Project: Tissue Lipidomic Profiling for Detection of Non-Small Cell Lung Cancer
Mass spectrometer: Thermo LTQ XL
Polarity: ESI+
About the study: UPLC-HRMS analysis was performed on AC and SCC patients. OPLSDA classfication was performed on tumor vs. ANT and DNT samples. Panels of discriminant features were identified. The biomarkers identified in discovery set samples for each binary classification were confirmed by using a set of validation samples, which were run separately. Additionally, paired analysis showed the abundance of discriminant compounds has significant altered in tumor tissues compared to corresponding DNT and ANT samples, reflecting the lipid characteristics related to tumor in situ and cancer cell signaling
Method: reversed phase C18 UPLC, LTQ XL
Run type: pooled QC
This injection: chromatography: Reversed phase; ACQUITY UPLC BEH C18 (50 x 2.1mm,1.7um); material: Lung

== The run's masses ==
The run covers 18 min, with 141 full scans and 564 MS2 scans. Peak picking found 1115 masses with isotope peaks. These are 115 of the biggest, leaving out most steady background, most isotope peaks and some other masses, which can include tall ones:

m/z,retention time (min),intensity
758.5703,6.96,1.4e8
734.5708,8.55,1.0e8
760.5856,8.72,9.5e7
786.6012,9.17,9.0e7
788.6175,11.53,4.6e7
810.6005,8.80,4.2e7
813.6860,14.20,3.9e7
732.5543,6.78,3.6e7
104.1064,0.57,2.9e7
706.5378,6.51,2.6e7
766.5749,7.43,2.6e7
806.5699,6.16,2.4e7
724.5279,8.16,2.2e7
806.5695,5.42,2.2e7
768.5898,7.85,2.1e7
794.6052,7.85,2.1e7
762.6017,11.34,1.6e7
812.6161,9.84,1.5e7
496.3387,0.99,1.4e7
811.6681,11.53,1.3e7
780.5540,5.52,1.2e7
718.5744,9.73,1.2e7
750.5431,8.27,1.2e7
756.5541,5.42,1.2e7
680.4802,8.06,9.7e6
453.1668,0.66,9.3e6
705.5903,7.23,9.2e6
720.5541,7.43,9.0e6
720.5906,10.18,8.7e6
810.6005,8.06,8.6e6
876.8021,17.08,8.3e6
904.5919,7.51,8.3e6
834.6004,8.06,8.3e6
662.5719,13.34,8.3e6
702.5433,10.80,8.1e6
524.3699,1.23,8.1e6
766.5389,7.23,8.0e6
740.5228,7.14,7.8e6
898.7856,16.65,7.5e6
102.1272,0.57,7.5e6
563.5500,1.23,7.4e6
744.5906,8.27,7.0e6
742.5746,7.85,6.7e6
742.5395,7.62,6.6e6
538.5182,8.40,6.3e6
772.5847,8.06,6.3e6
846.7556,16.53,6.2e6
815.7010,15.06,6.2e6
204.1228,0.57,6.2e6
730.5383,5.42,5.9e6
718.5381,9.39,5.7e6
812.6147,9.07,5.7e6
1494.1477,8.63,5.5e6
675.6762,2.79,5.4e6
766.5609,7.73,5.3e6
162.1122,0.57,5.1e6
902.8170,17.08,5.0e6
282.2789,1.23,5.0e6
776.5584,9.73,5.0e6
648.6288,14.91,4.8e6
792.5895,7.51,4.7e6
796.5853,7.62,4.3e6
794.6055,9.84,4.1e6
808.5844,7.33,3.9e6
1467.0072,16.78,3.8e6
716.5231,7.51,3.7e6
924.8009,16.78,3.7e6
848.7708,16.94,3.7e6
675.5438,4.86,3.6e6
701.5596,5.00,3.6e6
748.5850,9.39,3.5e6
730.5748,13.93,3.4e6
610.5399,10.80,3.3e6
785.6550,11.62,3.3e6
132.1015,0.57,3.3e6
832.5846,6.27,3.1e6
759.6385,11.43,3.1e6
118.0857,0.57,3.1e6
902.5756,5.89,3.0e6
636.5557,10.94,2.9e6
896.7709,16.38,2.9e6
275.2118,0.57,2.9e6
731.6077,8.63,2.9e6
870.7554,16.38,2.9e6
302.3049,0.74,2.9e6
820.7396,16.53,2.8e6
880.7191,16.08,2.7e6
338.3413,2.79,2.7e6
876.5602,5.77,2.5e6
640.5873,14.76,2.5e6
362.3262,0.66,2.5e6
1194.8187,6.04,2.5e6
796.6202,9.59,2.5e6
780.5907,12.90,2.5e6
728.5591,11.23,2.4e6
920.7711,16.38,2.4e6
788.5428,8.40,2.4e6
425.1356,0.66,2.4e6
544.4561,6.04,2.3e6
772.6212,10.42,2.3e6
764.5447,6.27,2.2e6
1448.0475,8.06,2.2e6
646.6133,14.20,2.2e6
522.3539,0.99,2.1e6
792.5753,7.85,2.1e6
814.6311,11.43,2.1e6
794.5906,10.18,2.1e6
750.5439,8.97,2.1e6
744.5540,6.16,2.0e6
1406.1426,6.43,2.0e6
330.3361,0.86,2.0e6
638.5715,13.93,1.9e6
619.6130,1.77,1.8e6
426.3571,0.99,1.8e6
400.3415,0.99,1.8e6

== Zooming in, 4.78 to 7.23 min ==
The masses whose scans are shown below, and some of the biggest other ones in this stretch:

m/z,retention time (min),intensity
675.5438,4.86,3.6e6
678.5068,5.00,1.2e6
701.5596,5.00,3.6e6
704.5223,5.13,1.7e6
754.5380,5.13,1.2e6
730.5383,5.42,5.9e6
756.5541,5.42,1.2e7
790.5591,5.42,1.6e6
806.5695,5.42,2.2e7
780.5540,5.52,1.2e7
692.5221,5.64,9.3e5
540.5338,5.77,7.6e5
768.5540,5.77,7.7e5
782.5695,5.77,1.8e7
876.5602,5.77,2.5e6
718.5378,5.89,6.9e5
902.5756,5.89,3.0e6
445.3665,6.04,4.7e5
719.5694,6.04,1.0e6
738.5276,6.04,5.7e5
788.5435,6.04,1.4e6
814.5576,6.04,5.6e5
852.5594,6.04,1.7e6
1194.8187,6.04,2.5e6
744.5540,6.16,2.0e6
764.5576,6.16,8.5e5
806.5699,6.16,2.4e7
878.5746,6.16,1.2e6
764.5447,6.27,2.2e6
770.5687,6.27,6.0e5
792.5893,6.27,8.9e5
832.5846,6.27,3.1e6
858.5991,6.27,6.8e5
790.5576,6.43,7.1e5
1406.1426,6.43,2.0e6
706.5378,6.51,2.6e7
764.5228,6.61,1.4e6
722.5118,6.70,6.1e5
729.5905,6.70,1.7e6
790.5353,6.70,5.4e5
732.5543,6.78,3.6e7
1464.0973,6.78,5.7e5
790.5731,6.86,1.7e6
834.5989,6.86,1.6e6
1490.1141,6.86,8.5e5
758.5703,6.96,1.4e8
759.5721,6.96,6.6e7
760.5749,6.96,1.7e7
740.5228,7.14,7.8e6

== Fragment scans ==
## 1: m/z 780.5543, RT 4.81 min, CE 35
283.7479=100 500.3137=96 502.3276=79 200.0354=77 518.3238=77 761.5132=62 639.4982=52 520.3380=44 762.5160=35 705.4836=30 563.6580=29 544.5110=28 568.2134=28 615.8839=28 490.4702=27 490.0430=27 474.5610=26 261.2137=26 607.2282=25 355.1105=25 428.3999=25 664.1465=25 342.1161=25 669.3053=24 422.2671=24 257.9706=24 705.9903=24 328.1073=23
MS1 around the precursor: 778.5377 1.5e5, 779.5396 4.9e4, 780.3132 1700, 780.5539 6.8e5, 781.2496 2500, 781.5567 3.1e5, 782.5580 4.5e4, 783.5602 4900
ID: The ion is C44H79NO8P+. This scan alone may not settle the call.

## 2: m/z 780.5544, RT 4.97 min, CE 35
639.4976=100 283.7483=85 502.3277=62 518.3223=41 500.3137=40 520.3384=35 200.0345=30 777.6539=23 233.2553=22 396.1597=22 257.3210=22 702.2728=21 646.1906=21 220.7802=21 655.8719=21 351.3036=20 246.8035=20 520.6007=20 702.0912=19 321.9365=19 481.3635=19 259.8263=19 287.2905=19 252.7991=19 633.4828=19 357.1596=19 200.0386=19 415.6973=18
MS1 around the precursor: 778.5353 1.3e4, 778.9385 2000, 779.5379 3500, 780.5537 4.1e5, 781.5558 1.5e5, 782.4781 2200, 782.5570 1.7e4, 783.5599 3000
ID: A weak lead: PC 36:4;O, C44H80NO9P, [M+H-H2O]+. Some main peaks are unassigned, so the spectrum may be mixed.

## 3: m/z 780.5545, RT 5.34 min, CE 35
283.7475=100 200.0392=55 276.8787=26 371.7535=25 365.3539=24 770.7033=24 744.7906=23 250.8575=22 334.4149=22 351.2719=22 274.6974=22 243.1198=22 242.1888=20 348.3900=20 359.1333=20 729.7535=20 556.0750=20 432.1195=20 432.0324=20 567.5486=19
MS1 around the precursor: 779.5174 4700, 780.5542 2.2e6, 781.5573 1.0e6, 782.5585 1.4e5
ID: The ion is C44H79NO8P+. This scan alone may not settle the call. Some main peaks are unassigned, so the spectrum may be mixed.

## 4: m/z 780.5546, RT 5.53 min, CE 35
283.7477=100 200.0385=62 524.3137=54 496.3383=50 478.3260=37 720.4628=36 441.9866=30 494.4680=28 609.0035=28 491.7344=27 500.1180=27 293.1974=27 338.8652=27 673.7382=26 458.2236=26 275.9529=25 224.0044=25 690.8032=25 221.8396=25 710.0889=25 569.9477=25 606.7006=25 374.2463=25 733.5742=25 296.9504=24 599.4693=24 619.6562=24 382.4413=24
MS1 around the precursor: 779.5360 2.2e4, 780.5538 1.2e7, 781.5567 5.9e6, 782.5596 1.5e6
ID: Tentative composition C44H79NO8P+. Some main peaks are unassigned, so the spectrum may be mixed.

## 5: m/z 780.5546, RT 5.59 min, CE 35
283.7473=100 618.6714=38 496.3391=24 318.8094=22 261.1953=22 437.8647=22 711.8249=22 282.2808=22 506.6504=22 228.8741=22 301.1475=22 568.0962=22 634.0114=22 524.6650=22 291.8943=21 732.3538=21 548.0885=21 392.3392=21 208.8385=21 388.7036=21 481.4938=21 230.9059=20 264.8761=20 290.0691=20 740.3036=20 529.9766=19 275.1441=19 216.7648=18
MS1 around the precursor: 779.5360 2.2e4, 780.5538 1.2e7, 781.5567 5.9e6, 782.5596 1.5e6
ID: Tentative composition C44H79NO8P+. Some main peaks are unassigned, so the spectrum may be mixed.

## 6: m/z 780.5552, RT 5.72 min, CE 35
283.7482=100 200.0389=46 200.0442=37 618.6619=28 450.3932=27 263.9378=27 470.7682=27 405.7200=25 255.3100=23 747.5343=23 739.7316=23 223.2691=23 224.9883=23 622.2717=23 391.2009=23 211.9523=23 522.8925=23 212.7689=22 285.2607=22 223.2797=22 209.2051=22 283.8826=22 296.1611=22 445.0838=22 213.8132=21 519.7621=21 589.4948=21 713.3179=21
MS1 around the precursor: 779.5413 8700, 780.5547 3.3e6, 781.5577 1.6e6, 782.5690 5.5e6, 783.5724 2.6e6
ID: The ion is C44H79NO8P+. This scan alone may not settle the call. Some main peaks are unassigned, so the spectrum may be mixed.

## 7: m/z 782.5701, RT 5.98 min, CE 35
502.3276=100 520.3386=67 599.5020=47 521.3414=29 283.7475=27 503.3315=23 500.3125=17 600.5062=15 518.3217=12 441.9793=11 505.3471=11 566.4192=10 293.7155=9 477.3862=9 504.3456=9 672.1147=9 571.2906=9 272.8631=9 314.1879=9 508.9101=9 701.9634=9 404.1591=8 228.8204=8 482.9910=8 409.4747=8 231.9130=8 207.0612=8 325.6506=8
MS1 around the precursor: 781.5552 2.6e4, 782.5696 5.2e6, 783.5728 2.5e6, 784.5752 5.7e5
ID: Tentative composition C44H81NO8P+.
Annotated peaks:
  599.5020 C39H67O4+
  566.4192 C29H61NO7P+
  520.3386 C26H51NO7P+
  518.3217 C26H49NO7P+
  504.3456 C26H51NO6P+
  502.3276 C26H49NO6P+
  500.3125 C26H47NO6P+
  409.4747 C29H61+
  314.1879 C16H29NO3P+

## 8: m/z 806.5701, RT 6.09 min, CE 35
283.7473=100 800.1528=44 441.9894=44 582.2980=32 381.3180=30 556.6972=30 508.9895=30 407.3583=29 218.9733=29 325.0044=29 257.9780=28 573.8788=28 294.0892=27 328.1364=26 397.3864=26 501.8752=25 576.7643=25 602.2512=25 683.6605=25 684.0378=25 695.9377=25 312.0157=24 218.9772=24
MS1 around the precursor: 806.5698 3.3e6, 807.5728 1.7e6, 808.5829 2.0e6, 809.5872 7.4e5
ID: The ion is C46H81NO8P+. This scan alone may not settle the call. Some main peaks are unassigned, so the spectrum may be mixed.

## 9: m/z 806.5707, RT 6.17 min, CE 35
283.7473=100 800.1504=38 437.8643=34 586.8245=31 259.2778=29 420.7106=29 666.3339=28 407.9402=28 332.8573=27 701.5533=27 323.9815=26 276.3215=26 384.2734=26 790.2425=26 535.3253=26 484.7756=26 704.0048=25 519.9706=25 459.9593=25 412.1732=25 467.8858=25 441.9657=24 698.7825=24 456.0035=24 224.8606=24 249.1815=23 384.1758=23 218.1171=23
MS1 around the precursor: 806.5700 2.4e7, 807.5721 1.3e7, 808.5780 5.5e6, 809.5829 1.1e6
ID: The ion is C46H81NO8P+. This scan alone may not settle the call. Some main peaks are unassigned, so the spectrum may be mixed.

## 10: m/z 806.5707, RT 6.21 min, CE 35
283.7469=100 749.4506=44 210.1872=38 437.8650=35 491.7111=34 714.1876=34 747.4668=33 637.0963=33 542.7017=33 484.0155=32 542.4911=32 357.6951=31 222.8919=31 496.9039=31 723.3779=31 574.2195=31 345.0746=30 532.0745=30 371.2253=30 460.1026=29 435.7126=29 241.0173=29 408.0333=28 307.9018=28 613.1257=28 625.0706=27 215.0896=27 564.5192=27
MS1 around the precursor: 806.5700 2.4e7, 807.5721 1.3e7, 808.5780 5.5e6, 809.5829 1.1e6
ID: The ion is C46H81NO8P+. This scan alone may not settle the call. Some main peaks are unassigned, so the spectrum may be mixed.

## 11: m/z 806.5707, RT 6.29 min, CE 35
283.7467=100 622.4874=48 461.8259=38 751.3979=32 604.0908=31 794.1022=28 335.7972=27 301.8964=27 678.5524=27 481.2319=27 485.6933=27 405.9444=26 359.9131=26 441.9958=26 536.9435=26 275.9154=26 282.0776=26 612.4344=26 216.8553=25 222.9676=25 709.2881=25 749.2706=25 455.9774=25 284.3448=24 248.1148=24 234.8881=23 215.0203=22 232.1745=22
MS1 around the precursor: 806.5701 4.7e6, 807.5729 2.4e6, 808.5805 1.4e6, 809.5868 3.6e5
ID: The ion is C46H81NO8P+. This scan alone may not settle the call. Some main peaks are unassigned, so the spectrum may be mixed.

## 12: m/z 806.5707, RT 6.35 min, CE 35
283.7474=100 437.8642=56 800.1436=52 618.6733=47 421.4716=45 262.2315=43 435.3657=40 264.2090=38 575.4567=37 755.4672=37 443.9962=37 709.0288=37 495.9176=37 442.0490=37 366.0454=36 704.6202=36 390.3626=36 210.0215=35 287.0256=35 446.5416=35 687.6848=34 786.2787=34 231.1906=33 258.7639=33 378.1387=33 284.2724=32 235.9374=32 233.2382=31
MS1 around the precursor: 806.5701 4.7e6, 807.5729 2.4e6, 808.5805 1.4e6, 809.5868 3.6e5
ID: The ion is C46H81NO8P+. This scan alone may not settle the call. Some main peaks are unassigned, so the spectrum may be mixed.

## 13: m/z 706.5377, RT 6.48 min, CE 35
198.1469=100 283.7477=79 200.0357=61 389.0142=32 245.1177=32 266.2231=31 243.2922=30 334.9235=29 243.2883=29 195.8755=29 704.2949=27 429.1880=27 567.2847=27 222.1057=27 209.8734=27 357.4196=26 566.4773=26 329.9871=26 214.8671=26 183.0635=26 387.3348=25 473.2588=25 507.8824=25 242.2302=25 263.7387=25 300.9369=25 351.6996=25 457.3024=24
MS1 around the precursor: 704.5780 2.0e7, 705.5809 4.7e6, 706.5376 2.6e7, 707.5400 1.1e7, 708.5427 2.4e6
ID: The ion is C38H77NO8P+. This scan alone may not settle the call. Some main peaks are unassigned, so the spectrum may be mixed.

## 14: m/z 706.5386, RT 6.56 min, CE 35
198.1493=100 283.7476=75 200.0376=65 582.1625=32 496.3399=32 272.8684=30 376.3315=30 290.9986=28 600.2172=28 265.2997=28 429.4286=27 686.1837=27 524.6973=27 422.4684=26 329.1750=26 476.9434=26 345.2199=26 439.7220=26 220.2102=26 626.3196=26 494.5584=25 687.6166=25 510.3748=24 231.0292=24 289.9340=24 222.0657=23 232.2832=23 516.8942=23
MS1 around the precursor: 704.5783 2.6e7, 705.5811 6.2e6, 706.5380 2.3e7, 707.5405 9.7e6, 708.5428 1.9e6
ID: The ion is C38H77NO8P+. This scan alone may not settle the call. Some main peaks are unassigned, so the spectrum may be mixed.

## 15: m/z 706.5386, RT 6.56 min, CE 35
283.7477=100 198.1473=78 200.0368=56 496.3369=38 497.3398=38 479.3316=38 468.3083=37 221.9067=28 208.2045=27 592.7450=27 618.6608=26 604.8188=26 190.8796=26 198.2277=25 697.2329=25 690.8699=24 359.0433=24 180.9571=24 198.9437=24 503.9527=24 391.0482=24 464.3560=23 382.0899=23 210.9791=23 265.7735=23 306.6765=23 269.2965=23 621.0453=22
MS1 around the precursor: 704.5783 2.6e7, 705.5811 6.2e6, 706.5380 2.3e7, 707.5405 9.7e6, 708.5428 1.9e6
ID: The ion is C38H77NO8P+. This scan alone may not settle the call. Some main peaks are unassigned, so the spectrum may be mixed.

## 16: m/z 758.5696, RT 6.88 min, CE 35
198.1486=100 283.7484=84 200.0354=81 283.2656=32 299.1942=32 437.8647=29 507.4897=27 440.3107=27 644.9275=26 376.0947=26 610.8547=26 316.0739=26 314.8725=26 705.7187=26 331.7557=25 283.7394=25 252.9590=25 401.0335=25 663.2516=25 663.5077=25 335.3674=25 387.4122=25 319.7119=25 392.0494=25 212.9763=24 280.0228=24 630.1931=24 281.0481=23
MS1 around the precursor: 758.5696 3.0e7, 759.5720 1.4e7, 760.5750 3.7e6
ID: The ion is C42H81NO8P+. This scan alone may not settle the call.

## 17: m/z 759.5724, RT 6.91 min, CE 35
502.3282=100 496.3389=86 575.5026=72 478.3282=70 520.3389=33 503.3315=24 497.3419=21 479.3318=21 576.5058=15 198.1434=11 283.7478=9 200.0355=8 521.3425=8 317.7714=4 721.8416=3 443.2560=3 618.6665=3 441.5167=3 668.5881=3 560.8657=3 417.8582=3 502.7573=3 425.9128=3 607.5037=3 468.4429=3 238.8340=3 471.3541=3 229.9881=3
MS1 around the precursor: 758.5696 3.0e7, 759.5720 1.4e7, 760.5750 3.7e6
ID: Probably PC 34:2, C42H80NO8P, as [M+H]+. The selected precursor is its M+1 isotope peak.

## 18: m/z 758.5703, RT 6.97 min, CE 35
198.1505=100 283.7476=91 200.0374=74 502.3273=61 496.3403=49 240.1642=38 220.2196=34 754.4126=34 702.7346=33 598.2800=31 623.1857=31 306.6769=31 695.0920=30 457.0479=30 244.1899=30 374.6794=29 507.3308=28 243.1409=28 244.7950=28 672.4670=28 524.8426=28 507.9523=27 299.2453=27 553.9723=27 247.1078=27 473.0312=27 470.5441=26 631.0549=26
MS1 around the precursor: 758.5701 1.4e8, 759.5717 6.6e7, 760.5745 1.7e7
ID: The ion is C42H81NO8P+. This scan alone may not settle the call.

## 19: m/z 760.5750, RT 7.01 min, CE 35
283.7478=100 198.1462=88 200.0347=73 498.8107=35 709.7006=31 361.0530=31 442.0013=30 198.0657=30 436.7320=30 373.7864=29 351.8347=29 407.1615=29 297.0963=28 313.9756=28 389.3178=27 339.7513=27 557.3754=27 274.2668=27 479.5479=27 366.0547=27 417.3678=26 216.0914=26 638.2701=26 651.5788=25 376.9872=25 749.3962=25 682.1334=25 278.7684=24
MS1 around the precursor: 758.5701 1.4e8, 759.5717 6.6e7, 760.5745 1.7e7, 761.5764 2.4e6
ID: Tentative composition C42H81NO8P+. The selected precursor is its M+2 isotope peak.

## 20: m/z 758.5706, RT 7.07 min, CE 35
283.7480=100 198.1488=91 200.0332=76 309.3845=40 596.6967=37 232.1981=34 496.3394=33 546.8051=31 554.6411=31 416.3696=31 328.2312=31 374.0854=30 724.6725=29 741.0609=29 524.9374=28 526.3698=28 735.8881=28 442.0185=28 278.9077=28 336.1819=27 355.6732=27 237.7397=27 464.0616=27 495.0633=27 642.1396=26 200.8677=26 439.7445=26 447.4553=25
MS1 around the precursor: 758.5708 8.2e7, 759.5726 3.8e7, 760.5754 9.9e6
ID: The ion is C42H81NO8P+. This scan alone may not settle the call. Some main peaks are unassigned, so the spectrum may be mixed.

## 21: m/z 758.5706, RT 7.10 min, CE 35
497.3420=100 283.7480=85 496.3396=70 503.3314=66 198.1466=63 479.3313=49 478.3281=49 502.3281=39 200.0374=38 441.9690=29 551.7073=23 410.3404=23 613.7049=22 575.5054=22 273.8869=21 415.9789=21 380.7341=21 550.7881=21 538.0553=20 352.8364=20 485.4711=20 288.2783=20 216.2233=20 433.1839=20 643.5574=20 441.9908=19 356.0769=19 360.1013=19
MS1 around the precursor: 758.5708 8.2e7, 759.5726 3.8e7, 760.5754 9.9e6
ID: The ion is C42H81NO8P+. This scan alone may not settle the call. Some main peaks are unassigned, so the spectrum may be mixed.

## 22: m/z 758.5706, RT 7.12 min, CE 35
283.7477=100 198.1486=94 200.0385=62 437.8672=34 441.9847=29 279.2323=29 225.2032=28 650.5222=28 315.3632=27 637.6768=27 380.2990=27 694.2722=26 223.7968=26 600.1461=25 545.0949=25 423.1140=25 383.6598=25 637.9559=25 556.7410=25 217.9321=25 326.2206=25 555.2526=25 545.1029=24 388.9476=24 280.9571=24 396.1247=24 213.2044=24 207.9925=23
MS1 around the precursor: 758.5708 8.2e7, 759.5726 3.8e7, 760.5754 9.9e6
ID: The ion is C42H81NO8P+. This scan alone may not settle the call. Some main peaks are unassigned, so the spectrum may be mixed.

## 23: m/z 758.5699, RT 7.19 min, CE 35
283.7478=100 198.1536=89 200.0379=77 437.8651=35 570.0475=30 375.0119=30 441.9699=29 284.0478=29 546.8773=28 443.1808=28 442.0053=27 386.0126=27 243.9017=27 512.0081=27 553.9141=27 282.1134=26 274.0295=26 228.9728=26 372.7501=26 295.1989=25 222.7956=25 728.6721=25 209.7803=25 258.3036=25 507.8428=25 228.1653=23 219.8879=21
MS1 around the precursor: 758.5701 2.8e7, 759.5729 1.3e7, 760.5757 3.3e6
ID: Tentative composition C42H81NO8P+. Some main peaks are unassigned, so the spectrum may be mixed.

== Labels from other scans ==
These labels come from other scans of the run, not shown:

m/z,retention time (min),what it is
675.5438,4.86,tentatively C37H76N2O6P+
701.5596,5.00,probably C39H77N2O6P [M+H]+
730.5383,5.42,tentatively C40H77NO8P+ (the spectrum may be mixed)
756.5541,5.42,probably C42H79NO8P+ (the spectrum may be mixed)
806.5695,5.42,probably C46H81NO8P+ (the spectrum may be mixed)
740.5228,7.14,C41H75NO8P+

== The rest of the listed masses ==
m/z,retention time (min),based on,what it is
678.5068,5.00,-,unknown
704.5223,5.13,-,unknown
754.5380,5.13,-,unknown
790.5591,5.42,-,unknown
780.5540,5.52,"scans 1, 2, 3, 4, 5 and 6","tentatively PC 36:4;O, C44H80NO9P [M+H-H2O]+ (the spectrum may be mixed)"
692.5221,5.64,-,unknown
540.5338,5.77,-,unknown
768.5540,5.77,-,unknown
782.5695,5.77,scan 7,tentatively C44H81NO8P+
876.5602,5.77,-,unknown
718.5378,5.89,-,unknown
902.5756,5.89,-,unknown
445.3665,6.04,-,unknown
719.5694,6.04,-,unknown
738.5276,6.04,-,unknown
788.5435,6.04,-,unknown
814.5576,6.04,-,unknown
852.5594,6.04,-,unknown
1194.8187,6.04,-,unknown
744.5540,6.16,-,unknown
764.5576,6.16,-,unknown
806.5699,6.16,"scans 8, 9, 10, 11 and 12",probably C46H81NO8P+ (the spectrum may be mixed)
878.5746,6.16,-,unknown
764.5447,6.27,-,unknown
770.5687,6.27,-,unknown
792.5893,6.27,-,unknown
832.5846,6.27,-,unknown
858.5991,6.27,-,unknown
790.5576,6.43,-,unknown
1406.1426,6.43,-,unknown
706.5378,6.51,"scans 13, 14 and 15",probably C38H77NO8P+ (the spectrum may be mixed)
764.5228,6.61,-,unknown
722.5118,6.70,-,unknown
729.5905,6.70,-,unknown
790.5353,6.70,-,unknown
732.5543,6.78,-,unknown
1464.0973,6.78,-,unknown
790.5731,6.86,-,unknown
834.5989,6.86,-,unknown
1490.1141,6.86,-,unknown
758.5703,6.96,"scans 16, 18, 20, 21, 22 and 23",probably C42H81NO8P+
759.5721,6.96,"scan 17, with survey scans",probably an isotope peak of 758.5703
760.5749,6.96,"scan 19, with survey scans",probably an isotope peak of 758.5703